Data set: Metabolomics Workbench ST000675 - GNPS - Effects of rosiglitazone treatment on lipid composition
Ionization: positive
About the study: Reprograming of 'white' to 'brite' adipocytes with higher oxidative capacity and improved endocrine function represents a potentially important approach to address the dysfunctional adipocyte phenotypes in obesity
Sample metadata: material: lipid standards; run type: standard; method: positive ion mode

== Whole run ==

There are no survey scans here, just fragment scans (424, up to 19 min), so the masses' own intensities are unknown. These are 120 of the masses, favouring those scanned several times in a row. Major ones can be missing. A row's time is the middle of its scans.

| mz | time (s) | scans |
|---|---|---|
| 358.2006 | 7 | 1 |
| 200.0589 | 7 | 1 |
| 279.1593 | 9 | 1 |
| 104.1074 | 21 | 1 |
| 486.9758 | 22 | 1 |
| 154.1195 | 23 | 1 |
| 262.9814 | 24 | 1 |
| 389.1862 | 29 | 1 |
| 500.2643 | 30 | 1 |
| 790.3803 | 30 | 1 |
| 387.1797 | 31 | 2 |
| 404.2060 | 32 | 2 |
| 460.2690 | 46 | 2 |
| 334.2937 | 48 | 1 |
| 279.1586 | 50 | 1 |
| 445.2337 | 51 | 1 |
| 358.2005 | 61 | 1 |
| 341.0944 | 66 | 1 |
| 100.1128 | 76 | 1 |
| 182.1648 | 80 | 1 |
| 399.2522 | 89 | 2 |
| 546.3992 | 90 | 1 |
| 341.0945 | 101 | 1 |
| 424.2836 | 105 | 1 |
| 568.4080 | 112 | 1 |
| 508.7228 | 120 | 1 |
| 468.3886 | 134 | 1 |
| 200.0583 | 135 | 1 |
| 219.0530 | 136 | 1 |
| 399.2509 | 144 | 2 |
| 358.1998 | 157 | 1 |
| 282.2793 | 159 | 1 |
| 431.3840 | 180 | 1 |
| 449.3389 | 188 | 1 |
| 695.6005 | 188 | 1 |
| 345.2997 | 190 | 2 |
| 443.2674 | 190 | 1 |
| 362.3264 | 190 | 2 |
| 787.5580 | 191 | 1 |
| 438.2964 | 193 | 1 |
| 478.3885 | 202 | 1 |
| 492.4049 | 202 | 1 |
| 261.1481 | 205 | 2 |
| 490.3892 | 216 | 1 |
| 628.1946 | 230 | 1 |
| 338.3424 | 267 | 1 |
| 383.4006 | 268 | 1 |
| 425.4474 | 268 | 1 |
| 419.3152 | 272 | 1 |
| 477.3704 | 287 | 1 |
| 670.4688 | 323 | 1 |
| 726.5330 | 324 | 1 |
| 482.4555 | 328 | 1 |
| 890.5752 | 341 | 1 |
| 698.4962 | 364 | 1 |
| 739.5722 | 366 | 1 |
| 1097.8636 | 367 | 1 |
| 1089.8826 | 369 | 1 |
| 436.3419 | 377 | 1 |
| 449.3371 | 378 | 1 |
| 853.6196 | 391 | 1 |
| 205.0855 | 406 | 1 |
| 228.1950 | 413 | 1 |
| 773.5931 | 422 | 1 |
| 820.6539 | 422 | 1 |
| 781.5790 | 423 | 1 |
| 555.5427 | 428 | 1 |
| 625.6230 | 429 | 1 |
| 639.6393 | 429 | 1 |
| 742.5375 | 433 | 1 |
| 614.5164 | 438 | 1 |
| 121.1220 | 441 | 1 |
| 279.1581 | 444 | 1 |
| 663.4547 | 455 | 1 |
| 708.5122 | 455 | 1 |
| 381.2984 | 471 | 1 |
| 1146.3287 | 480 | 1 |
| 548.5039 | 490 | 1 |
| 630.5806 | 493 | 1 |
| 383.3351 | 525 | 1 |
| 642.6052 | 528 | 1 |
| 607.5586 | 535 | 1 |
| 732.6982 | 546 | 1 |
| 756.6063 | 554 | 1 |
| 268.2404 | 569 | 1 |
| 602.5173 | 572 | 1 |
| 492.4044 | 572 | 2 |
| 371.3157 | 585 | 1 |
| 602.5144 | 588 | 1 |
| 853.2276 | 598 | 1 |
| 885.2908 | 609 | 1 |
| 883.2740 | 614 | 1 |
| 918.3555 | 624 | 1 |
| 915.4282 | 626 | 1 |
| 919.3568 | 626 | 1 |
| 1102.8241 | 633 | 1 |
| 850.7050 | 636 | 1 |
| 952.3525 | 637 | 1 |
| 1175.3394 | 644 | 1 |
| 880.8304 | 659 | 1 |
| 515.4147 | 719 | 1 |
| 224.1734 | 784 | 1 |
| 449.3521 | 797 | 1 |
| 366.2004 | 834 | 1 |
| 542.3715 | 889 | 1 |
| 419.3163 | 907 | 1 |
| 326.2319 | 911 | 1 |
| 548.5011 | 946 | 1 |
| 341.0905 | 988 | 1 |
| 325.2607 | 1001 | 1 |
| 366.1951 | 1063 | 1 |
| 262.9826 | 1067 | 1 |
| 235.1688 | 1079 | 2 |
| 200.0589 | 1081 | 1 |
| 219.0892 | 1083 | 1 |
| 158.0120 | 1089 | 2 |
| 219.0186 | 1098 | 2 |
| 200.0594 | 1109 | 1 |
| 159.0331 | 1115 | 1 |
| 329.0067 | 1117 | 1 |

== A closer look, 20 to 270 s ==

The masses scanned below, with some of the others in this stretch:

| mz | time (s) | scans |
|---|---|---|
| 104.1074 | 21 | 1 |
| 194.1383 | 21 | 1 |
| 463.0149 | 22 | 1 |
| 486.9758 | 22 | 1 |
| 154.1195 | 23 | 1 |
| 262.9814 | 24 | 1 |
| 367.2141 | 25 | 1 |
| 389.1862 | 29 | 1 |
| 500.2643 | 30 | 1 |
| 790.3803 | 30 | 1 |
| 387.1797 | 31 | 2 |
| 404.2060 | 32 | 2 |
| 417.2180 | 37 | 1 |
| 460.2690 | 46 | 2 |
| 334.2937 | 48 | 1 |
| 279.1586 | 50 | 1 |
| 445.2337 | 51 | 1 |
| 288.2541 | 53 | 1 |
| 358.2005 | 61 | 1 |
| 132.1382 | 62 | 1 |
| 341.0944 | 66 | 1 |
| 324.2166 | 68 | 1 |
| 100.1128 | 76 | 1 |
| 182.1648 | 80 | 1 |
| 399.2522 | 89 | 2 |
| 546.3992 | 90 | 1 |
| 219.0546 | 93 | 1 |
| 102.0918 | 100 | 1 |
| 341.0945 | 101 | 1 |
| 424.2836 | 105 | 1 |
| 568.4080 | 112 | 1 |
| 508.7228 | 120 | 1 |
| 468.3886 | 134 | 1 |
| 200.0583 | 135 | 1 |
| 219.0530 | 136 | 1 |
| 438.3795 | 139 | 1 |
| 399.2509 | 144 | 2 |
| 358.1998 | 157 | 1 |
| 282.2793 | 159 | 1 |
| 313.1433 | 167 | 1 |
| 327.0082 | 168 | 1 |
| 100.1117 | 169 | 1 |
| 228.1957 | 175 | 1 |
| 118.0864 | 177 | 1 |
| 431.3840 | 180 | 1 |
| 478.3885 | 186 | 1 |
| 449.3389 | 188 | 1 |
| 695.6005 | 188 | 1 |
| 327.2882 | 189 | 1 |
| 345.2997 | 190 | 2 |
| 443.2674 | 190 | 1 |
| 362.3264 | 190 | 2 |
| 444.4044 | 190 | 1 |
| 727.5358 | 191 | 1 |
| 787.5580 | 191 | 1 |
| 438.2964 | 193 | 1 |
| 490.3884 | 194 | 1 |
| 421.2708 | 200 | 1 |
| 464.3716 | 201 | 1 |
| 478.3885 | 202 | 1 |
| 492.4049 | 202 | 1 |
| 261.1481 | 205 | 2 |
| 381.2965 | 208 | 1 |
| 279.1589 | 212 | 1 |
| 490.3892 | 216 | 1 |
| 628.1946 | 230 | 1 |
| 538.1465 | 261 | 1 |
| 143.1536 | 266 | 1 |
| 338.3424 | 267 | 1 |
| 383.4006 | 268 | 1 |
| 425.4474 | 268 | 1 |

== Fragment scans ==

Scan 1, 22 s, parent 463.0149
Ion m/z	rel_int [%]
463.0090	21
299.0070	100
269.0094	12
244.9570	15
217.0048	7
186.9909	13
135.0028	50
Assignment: Candidate ion formulas, none certain: C11H17N2O14P2+ 0.15.

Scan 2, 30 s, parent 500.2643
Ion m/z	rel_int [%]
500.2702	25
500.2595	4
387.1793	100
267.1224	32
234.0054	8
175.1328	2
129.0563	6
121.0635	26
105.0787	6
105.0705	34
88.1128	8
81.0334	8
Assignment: Small ions: 105.0705 C8H9+, 88.1128 C5H14N+. Candidate ion formulas, none certain: C28H38NO7+ 0.34.

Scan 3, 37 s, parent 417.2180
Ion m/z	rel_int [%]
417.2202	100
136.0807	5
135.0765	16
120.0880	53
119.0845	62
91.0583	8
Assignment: Candidate ion formulas, none certain: C23H33N2O3S+ 0.11.

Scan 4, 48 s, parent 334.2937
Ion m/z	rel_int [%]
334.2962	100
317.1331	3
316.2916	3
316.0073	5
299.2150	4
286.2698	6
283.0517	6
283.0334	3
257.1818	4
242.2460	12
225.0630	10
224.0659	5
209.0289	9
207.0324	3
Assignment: No confident match or formula.

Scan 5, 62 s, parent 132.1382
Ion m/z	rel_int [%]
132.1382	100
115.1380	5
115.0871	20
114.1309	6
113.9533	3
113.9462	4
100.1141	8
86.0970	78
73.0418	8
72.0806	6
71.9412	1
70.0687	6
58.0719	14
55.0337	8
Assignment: Losses from the precursor: C2H6O to 86.0970. Small ions: 86.0970 C5H12N+, 72.0806 C4H10N+. Possible markers: 86.0970 (leucine or isoleucine immonium). Candidate ion formulas, none certain: C7H18NO+ 0.15.

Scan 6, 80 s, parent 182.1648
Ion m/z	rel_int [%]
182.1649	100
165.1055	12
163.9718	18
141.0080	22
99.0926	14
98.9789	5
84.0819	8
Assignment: Small ions: 99.0926 C5H11N2+, 84.0819 C5H10N+. Possible markers: 84.0819 (lysine or pipecolate immonium).

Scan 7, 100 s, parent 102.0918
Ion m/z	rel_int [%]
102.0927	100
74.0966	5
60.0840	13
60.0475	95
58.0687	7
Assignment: Best ion formula, uncertain: C5H12NO+.

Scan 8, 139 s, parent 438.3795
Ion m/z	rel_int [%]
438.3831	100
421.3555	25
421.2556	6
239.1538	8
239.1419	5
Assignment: C23H52NO6+; most likely C23H48O6 as [M+NH4]+. No structure assigned. Confidence 0.88. Class: Organooxygen compounds. A better scan would help confirm this.
Ranked candidates for C23H48O6 [M+NH4]+:
- 2-[2-[2-[2-(2-tridecoxyethoxy)ethoxy]ethoxy]ethoxy]ethanol, CCCCCCCCCCCCCOCCOCCOCCOCCOCCO, p=0.33
- something else, p=0.67
Annotated peaks:
- 421.3555: C23H49O6+ loss of NH3
- 438.3831: C23H52NO6+ (precursor)

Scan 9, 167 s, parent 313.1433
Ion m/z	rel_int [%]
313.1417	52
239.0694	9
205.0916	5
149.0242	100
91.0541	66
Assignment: [M+H]+ of C19H20O4; probably Benzyl butyl phthalate, CCCCOC(=O)c1ccccc1C(=O)OCc1ccccc1 or a near isomer. Confidence 0.81. Class: Benzene and substituted derivatives.
Ranked candidates for C19H20O4 [M+H]+:
- Benzyl butyl phthalate, CCCCOC(=O)c1ccccc1C(=O)OCc1ccccc1, p=0.45
- something else, p=0.55
Annotated peaks:
- 91.0541: C7H7+
- 149.0242: C8H5O3+ loss of C11H16O
- 239.0694: C15H11O3+ loss of C4H10O
- 313.1417: C19H21O4+ (precursor)

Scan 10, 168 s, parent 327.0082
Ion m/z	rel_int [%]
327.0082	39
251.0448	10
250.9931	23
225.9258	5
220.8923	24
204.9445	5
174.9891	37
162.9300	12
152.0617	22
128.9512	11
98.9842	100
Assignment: Best ion formula, uncertain: C9H19Cl3O4P+. Confidence 0.68.

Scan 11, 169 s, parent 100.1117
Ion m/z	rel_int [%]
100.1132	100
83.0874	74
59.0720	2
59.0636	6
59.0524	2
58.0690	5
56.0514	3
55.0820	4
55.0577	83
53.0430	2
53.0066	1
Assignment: Composition C6H14N+; not identified further. A better scan would help confirm this.

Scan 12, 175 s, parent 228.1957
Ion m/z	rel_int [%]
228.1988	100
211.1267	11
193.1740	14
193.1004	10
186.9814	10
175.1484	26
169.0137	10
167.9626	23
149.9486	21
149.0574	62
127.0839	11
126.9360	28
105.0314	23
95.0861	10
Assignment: Composition C13H26NO2+; not identified further. A better scan would help confirm this. Some main peaks are unassigned, so the spectrum may be mixed.

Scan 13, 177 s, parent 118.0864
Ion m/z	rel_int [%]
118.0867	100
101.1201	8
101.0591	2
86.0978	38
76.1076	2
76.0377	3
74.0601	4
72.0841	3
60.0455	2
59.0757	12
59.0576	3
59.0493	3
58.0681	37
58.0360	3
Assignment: Composition C5H12NO2+; not identified further.

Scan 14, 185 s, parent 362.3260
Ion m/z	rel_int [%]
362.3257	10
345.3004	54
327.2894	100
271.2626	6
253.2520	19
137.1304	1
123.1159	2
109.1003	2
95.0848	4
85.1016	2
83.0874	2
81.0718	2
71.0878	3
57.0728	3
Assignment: Likely the lipid MG 17:0 (C20H40O4, [M+NH4]+). Confidence 0.83.
Annotated peaks:
- 253.2520: C17H33O+
- 271.2626: C17H35O2+ loss of C3H9NO2
- 327.2894: C20H39O3+ loss of H2O + NH3
- 345.3004: C20H41O4+ loss of NH3
- 362.3257: C20H44NO4+ (precursor)

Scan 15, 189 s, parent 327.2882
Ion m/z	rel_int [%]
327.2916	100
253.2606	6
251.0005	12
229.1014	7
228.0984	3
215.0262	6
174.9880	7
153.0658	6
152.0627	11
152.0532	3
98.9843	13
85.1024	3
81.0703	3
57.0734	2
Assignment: Small ions: 85.1024 C6H13+, 81.0703 C6H9+.

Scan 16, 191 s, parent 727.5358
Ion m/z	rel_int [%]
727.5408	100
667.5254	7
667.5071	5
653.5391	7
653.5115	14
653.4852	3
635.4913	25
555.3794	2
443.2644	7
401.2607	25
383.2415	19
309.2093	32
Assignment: Losses from the precursor: C2H2O3 to 653.5391. Candidate ion formulas, none certain: C40H76N2O7P+ 0.11.

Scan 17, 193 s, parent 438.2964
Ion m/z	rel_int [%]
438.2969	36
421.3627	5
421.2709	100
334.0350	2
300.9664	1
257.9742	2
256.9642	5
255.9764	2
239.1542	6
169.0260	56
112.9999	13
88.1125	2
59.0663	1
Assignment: Losses from the precursor: NH3 to 421.2709. Candidate ion formulas, none certain: C21H45NO6P+ 0.28.

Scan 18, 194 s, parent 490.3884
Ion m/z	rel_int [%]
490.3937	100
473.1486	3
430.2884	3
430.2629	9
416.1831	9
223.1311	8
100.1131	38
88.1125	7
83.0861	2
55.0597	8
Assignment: Best ion formula, uncertain: C30H52NO4+. A better scan would help confirm this. Confidence 0.69.
Annotated peaks:
- 83.0861: C6H11+
- 88.1125: C5H14N+
- 100.1131: C6H14N+
- 223.1311: C13H19O3+
- 490.3937: C30H52NO4+ (precursor)

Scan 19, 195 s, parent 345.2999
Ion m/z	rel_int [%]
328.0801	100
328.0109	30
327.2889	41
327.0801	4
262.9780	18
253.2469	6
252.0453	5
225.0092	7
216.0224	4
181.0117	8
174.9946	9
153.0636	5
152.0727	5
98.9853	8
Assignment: Appears at about the same time as scan 14, and the two masses fit one molecule, C20H40O4, as [M+NH4]+ there and [M+H]+ here. So this ion is probably C20H41O4+.

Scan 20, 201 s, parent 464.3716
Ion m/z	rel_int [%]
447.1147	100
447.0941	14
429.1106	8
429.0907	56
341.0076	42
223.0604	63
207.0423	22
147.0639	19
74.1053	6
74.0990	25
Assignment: Likely siloxane background ion. A better scan would help confirm this. Confidence 0.92.

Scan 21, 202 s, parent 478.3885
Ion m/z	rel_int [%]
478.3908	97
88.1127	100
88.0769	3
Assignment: Best ion formula, uncertain: C29H52NO4+. Confidence 0.85.
Annotated peaks:
- 88.1127: C5H14N+
- 478.3908: C29H52NO4+ (precursor)

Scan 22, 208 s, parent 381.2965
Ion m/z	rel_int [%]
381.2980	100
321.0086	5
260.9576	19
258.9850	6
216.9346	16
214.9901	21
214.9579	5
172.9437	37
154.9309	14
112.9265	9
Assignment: Best ion formula, uncertain: C21H42NaO4+. This ion alone may not settle the call.

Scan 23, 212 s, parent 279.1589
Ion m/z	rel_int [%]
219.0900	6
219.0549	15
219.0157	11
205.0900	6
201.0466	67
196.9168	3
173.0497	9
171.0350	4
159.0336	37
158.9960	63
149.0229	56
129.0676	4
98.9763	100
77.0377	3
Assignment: Likely calcium adduct ion: CaC10H27N2O4+. Possibly formed in the source. Confidence 0.73.

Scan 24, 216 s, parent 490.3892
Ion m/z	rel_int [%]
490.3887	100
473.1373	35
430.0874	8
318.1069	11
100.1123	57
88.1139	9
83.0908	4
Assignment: C30H52NO4+; most likely C30H51NO4 as [M+H]+. No structure assigned. Confidence 0.82. Class: Steroids and steroid derivatives. A better scan would help confirm this.
Annotated peaks:
- 88.1139: C5H14N+
- 100.1123: C6H14N+
- 490.3887: C30H52NO4+ (precursor)

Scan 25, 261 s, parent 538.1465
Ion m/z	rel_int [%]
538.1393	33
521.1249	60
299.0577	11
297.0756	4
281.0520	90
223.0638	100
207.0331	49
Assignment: Likely siloxane background ion. Confidence 0.95.

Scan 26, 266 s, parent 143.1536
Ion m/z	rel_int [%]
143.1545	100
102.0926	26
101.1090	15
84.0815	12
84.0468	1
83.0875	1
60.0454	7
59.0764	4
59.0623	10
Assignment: C8H19N2+; most likely C8H18N2 as [M+H]+. No structure assigned.

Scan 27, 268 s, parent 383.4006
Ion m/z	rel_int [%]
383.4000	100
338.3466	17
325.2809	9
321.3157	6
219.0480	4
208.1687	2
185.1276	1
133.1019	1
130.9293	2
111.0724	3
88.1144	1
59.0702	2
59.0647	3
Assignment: Best ion formula, uncertain: C24H51N2O+. A better scan would help confirm this.

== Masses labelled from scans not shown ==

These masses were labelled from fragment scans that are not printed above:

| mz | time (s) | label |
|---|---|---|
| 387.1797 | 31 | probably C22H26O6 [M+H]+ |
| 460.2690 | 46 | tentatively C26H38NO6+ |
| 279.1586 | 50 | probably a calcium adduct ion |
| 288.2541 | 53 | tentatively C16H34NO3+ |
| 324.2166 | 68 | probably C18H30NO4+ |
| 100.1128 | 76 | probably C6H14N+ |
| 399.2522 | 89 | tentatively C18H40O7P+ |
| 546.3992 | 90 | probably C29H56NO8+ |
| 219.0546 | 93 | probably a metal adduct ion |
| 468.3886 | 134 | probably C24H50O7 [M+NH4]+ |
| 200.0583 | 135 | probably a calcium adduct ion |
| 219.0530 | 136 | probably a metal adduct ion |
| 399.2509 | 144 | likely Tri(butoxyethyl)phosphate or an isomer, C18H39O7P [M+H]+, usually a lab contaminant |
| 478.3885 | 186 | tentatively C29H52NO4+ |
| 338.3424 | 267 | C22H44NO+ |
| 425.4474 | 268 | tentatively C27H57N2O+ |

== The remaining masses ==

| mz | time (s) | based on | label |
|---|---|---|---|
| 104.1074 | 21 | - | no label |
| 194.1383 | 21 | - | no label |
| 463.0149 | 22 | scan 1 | no label |
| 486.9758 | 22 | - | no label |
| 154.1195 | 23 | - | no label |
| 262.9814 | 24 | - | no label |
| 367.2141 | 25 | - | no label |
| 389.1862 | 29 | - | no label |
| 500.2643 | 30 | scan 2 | no label |
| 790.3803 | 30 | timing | probably [2M+NH4]+ of the molecule that gives 387.1797 (C22H26O6) |
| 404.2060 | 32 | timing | probably [M+NH4]+ of the molecule that gives 387.1797 (C22H26O6) |
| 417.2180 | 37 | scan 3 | no label |
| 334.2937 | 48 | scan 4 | no label |
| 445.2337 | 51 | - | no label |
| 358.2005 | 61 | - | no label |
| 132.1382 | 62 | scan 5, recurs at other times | no label (perhaps background, or a peak's tail) |
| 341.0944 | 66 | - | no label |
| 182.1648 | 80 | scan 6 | no label |
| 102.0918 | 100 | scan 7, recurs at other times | tentatively C5H12NO+ (perhaps background, or a peak's tail) |
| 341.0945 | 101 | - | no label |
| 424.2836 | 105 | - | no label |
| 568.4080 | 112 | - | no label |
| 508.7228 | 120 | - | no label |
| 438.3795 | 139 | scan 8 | probably C23H48O6 [M+NH4]+ |
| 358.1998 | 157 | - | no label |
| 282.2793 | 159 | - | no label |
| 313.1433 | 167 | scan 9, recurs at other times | likely Benzyl butyl phthalate or an isomer, C19H20O4 [M+H]+, usually a lab contaminant (perhaps background, or a peak's tail) |
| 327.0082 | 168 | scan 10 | tentatively C9H19Cl3O4P+ |
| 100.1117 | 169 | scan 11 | probably C6H14N+ |
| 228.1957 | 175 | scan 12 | probably C13H26NO2+ (the spectrum may be mixed) |
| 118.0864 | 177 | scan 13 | probably C5H12NO2+ |
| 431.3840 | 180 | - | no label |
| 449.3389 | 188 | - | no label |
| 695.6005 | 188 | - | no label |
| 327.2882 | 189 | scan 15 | no label |
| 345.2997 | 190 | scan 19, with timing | probably [M+H]+ of the molecule that gives 362.3264 (likely MG 17:0) |
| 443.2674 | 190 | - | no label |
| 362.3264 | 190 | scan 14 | likely MG 17:0, C20H40O4 [M+NH4]+ |
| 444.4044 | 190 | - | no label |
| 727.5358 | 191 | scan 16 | no label |
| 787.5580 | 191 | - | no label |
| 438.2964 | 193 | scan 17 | no label |
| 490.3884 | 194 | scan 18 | tentatively C30H52NO4+ |
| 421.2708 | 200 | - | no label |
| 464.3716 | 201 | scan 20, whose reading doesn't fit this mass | no label |
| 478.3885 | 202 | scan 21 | tentatively C29H52NO4+ |
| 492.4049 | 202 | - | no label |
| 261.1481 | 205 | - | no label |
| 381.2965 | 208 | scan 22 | tentatively C21H42NaO4+ |
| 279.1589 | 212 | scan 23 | probably a calcium adduct ion |
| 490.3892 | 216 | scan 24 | probably C30H51NO4 [M+H]+ |
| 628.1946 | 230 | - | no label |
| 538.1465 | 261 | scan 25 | probably a siloxane background ion |
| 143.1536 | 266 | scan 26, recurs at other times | probably C8H18N2 [M+H]+ (perhaps background, or a peak's tail) |
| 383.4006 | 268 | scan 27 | tentatively C24H51N2O+ |

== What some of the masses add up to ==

- At 31 s, 3 masses probably come from one molecule, C22H26O6: 387.1797 [M+H]+, 404.2060 [M+NH4]+ and 790.3803 [2M+NH4]+.
- At 190 s, 2 masses probably come from one molecule, likely MG 17:0 (C20H40O4): 362.3264 [M+NH4]+ and 345.2997 [M+H]+.